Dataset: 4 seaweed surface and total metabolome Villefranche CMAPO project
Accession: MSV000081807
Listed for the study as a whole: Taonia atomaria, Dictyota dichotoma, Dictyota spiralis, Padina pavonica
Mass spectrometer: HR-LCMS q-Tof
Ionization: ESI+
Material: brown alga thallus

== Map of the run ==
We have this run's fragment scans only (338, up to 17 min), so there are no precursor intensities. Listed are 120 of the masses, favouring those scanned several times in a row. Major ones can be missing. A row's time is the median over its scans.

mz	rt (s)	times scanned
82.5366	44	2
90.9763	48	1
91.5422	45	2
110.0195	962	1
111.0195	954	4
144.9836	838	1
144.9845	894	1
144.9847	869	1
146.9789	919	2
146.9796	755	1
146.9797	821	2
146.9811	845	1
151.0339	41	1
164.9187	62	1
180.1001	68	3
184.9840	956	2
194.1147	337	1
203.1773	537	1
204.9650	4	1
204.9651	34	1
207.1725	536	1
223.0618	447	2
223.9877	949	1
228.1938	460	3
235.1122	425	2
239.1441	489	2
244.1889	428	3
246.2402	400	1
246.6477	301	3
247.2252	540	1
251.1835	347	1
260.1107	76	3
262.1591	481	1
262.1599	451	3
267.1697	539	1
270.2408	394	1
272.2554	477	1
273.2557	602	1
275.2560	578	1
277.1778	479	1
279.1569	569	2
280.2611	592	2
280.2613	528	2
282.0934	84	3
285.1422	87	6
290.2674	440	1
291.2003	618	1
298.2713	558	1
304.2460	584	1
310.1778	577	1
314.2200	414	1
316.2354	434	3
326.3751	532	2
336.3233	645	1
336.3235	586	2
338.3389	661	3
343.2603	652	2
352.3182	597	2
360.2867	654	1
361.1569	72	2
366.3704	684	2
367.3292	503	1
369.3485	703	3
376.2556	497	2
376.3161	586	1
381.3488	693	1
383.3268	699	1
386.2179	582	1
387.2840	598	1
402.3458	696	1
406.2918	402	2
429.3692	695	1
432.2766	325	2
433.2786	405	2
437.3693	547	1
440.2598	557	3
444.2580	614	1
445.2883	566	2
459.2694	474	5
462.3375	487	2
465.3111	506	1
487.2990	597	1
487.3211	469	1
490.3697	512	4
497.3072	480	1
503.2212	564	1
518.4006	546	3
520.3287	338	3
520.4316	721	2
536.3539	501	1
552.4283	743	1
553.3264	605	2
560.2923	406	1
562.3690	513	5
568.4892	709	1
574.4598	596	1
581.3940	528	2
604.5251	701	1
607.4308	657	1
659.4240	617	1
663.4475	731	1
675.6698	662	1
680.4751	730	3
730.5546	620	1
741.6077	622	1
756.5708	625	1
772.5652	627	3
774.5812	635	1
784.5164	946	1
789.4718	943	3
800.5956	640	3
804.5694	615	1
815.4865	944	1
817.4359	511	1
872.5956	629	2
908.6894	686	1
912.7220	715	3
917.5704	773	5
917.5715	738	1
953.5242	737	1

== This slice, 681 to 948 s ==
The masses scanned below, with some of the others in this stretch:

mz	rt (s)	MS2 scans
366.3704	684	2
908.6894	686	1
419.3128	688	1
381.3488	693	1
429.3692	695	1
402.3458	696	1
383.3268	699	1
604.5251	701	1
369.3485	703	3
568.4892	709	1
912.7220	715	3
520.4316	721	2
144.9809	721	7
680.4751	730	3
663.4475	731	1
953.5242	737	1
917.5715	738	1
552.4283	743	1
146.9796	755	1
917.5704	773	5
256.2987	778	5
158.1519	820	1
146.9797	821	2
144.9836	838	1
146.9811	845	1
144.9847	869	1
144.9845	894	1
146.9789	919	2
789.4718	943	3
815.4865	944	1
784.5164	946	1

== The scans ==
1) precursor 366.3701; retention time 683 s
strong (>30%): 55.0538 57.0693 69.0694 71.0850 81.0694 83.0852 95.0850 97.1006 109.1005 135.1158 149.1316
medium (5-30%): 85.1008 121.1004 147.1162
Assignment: Ion C24H48NO+, likely [M+H]+ of C24H47NO; structure open. This scan alone may not settle the call. Estimated probability 0.89.
Assigned peaks:
55.0538 C4H7+
57.0693 C4H9+
69.0694 C5H9+
71.0850 C5H11+
81.0694 C6H9+
83.0852 C6H11+
85.1008 C6H13+
95.0850 C7H11+
97.1006 C7H13+
109.1005 C8H13+
121.1004 C9H13+
135.1158 C10H15+
147.1162 C11H15+
149.1316 C11H17+

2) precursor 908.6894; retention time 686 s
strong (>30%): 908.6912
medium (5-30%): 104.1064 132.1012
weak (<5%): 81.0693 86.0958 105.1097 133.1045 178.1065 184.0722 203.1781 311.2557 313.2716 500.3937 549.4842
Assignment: Best ion formula, uncertain: C56H94NO8+. Estimated probability 0.69.
Assigned peaks:
104.1064 C5H14NO+
132.1012 C6H14NO2+
178.1065 C7H16NO4+
311.2557 C19H35O3+
313.2716 C19H37O3+
908.6912 precursor

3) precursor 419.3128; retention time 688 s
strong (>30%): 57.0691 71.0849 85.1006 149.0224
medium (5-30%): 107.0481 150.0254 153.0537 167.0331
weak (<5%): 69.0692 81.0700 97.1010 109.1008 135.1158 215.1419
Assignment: [M+H]+ of C26H42O4; a weak lead is Diisononyl phthalate, CC(C)CCCCCCOC(=O)c1ccccc1C(=O)OCCCCCCC(C)C or something close to it. Estimated probability 0.59. Likely class: Benzene and substituted derivatives.
Assigned peaks:
57.0691 C4H9+
71.0849 C5H11+
85.1006 C6H13+
107.0481 C7H7O+
135.1158 C10H15+
149.0224 C8H5O3+
153.0537 C8H9O3+
167.0331 C8H7O4+

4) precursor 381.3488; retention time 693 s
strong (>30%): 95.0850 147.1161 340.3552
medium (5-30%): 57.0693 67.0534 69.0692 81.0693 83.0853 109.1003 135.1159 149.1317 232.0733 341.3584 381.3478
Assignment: Low-mass fragments fit 149.1317 C11H17+, 147.1161 C11H15+, 135.1159 C10H15+, 109.1003 C8H13+, 95.0850 C7H11+, 83.0853 C6H11+, 81.0693 C6H9+, 69.0692 C5H9+, 67.0534 C5H7+, 57.0693 C4H9+.

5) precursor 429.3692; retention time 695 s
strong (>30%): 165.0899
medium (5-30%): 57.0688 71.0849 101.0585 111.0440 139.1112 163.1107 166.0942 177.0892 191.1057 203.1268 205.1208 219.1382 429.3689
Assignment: The ion is C29H49O2+. Estimated probability 0.99. Likely class: Prenol lipids.
Assigned peaks:
57.0688 C4H9+
71.0849 C5H11+
101.0585 C5H9O2+
111.0440 C6H7O2+
139.1112 C9H15O+
163.1107 C11H15O+
165.0899 C10H13O2+
177.0892 C11H13O2+
191.1057 C12H15O2+
205.1208 C13H17O2+
429.3689 precursor

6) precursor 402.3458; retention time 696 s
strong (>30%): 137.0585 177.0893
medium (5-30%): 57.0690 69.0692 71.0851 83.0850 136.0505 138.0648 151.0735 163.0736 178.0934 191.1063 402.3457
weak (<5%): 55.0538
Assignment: Low-mass fragments fit 83.0850 C6H11+, 71.0851 C5H11+, 69.0692 C5H9+, 57.0690 C4H9+.

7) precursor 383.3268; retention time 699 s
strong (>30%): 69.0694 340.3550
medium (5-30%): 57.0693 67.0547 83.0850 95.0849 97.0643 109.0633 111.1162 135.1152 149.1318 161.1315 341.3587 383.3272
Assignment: Best ion formula, uncertain: C27H43O+. The call may need more than this one scan. Estimated probability 0.54.
Chance of each structure for C27H42O [M+H]+:
3,5-cholestadien-7-one, CC(C)CCCC(C)C1CCC2C3C(=O)C=C4C=CCCC4(C)C3CCC12C 0.09
Cholest-4,6-Dien-3-One, CC(C)CCCC(C)C1CCC2C3C=CC4=CC(=O)CCC4(C)C3CCC12C 0.04
something else 0.87
Assigned peaks:
57.0693 C4H9+
67.0547 C5H7+
69.0694 C5H9+
83.0850 C6H11+
95.0849 C7H11+
97.0643 C6H9O+
109.0633 C7H9O+
111.1162 C8H15+
135.1152 C10H15+
149.1318 C11H17+
161.1315 C12H17+
383.3272 precursor

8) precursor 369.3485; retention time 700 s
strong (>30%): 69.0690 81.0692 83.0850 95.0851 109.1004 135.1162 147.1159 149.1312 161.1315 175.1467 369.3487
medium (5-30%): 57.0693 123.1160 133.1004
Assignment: The ion is C27H45+. Estimated probability 1.00. Likely class: Steroids and steroid derivatives.
Assigned peaks:
57.0693 C4H9+
69.0690 C5H9+
81.0692 C6H9+
83.0850 C6H11+
95.0851 C7H11+
109.1004 C8H13+
123.1160 C9H15+
133.1004 C10H13+
135.1162 C10H15+
147.1159 C11H15+
149.1312 C11H17+
161.1315 C12H17+
175.1467 C13H19+
369.3487 precursor

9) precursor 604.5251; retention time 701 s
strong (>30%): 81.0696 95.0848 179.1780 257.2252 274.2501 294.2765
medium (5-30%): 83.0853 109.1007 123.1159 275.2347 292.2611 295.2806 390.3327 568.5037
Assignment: A weak lead: Cer 38:4;O3, C38H69NO4, [M+H]+. Estimated probability 0.63.
Assigned peaks:
81.0696 C6H9+
83.0853 C6H11+
95.0848 C7H11+
109.1007 C8H13+
123.1159 C9H15+
179.1780 C13H23+
257.2252 C19H29+
274.2501 C19H32N+
275.2347 C19H31O+
292.2611 C19H34NO+
294.2765 C19H36NO+
390.3327 C25H44NO2+
568.5037 C38H66NO2+

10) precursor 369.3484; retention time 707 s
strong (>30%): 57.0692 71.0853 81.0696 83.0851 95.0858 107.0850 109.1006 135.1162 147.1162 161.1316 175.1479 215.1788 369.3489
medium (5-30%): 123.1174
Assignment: The ion is C27H45+. Estimated probability 1.00.
Assigned peaks:
57.0692 C4H9+
71.0853 C5H11+
81.0696 C6H9+
83.0851 C6H11+
95.0858 C7H11+
107.0850 C8H11+
109.1006 C8H13+
135.1162 C10H15+
147.1162 C11H15+
161.1316 C12H17+
175.1479 C13H19+
215.1788 C16H23+
369.3489 precursor

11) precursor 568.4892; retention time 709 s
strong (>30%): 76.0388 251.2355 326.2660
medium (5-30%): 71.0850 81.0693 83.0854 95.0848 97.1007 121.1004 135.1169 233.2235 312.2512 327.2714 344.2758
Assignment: Ion C34H66NO5+, likely [M+H]+ of C34H65NO5; structure open. Estimated probability 0.96.
Chance of each structure for C34H65NO5 [M+H]+:
CC(C)CCCCCCCCCCCC(=O)OC(CCCCCCCCCCCC(C)C)CC(=O)NCC(=O)O 0.48
something else 0.52
Assigned peaks:
71.0850 C5H11+
76.0388 C2H6NO2+
81.0693 C6H9+
83.0854 C6H11+
95.0848 C7H11+
97.1007 C7H13+
121.1004 C9H13+
135.1169 C10H15+
251.2355 C17H31O+
312.2512 C18H34NO3+
326.2660 C19H36NO3+
344.2758 C19H38NO4+

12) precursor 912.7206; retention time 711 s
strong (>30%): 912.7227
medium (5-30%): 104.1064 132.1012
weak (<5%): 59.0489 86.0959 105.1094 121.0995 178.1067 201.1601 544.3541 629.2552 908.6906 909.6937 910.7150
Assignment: Low-mass fragments fit 132.1012 C6H14NO2+, 104.1064 C5H14NO+, 86.0959 C5H12N+, 59.0489 C3H7O+. Possible markers: 104.1064 (choline).

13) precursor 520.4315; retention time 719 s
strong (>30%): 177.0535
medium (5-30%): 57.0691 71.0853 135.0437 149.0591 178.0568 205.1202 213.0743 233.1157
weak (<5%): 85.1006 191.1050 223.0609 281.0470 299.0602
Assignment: Ion C32H58NO4+, likely [M+NH4]+ of C32H54O4; structure open. Estimated probability 0.95.
Assigned peaks:
57.0691 C4H9+
71.0853 C5H11+
85.1006 C6H13+
135.0437 C8H7O2+
149.0591 C9H9O2+
177.0535 C10H9O3+
205.1202 C13H17O2+
233.1157 C14H17O3+

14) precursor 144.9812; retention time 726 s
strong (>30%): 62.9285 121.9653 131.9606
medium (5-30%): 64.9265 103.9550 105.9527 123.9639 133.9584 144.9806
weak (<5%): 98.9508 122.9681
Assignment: Reads as inorganic or metal-containing ion. Estimated probability 0.80.

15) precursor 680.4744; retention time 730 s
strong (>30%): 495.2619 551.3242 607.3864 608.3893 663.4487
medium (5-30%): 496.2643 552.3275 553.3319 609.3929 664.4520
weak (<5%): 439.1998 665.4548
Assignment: Likely Tris(2,4-di-tert-butylphenyl)phosphate, CC(C)(C)c1ccc(OP(=O)(Oc2ccc(C(C)(C)C)cc2C(C)(C)C)Oc2ccc(C(C)(C)C)cc2C(C)(C)C)c(C(C)(C)C)c1 (C42H63O4P, [M+NH4]+). Estimated probability 0.80. Likely class: Organic phosphoric acids and derivatives.
Chance of each structure for C42H63O4P [M+NH4]+:
Tris(2,4-di-tert-butylphenyl)phosphate, CC(C)(C)c1ccc(OP(=O)(Oc2ccc(C(C)(C)C)cc2C(C)(C)C)Oc2ccc(C(C)(C)C)cc2C(C)(C)C)c(C(C)(C)C)c1 0.80
something else 0.20
Assigned peaks:
495.2619 C30H40O4P+
551.3242 C34H48O4P+
607.3864 C38H56O4P+
663.4487 C42H64O4P+

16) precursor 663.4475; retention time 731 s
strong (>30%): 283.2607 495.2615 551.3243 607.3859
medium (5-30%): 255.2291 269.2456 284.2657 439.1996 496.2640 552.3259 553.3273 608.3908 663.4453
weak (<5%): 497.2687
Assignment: Appears at about the same time as scan 15, and together they fit one molecule, C42H63O4P, as [M+NH4]+ there and [M+H]+ here. C42H63O4P, [M+H]+: Tris(2,4-di-tert-butylphenyl)phosphate or an isomer (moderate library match). CC(C)(C)c1ccc(OP(=O)(Oc2ccc(C(C)(C)C)cc2C(C)(C)C)Oc2ccc(C(C)(C)C)cc2C(C)(C)C)c(C(C)(C)C)c1.
Assigned peaks:
439.1996 C26H32O4P+
551.3243 C34H48O4P+
663.4453 precursor

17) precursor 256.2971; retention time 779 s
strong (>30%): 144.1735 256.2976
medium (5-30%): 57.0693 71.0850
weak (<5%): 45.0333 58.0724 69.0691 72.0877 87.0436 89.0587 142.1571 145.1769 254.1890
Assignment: The ion is C17H38N+. Estimated probability 1.00. Likely class: Organonitrogen compounds.
Assigned peaks:
57.0693 C4H9+
71.0850 C5H11+
144.1735 C9H22N+
256.2976 precursor

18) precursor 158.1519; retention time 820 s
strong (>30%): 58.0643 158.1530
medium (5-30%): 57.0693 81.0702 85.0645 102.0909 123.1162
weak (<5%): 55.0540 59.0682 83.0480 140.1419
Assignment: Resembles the [M+H]+ spectrum of 1,2,2,6,6-Pentamethylpiperidin-4-ol (CN1C(C)(C)CC(O)CC1(C)C, m/z 172.1696); the precursor differs by -CH2. That gives C9H19NO ([M+H]+). Likely change: one CH2 fewer (demethylated form or lower homolog).
Assigned peaks:
57.0693 C4H9+
58.0643 C3H8N+
81.0702 C6H9+
85.0645 C5H9O+
102.0909 C5H12NO+
123.1162 C9H15+
158.1530 precursor

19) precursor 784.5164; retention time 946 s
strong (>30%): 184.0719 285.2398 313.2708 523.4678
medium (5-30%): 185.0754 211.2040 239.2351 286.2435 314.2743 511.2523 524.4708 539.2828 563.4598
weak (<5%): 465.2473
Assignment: Lipid: SQDG 14:0_16:0 (C39H74O12S, [M+NH4]+).
Assigned peaks:
211.2040 C14H27O+
239.2351 C16H31O+
285.2398 C17H33O3+
313.2708 C19H37O3+
465.2473 C22H41O8S+
511.2523 C23H43O10S+
523.4678 C33H63O4+
539.2828 C25H47O10S+

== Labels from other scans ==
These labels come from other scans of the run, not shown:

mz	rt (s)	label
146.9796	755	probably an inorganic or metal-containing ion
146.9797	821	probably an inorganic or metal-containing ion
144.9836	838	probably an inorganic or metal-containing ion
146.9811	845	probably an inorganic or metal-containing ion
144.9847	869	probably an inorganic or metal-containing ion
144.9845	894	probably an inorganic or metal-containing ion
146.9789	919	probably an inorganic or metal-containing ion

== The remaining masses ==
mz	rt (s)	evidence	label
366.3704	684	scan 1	probably C24H47NO [M+H]+
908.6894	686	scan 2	tentatively C56H94NO8+
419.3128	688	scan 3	tentatively Diisononyl phthalate or an isomer, C26H42O4 [M+H]+, usually a lab contaminant
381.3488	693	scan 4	unlabelled
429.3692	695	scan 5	C29H49O2+
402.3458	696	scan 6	unlabelled
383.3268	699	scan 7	tentatively C27H43O+
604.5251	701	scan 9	tentatively Cer 38:4;O3, C38H69NO4 [M+H]+
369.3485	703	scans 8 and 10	C27H45+
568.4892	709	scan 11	probably C34H65NO5 [M+H]+
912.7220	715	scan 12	unlabelled
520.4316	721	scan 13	probably C32H54O4 [M+NH4]+
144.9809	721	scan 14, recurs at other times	probably an inorganic or metal-containing ion (perhaps background, or a peak's tail)
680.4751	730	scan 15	likely Tris(2,4-di-tert-butylphenyl)phosphate, C42H63O4P [M+NH4]+, usually a lab contaminant
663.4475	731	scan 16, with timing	probably [M+H]+ of the molecule that gives 680.4751 (likely Tris(2,4-di-tert-butylphenyl)phosphate), usually a lab contaminant
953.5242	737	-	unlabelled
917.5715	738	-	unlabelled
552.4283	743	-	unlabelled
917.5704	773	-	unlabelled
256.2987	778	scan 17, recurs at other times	C17H38N+ (perhaps background, or a peak's tail)
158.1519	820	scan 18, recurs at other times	probably C9H19NO [M+H]+ (perhaps background, or a peak's tail)
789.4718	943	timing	probably [M+Na]+ of the molecule that gives 784.5164 (SQDG 14:0_16:0)
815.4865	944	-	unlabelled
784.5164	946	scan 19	SQDG 14:0_16:0, C39H74O12S [M+NH4]+

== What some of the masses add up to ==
- At 730 s, 2 masses probably come from one molecule, likely Tris(2,4-di-tert-butylphenyl)phosphate (C42H63O4P), usually a lab contaminant: 680.4751 [M+NH4]+ and 663.4475 [M+H]+.
- At 946 s, 2 masses probably come from one molecule, SQDG 14:0_16:0 (C39H74O12S): 784.5164 [M+NH4]+ and 789.4718 [M+Na]+.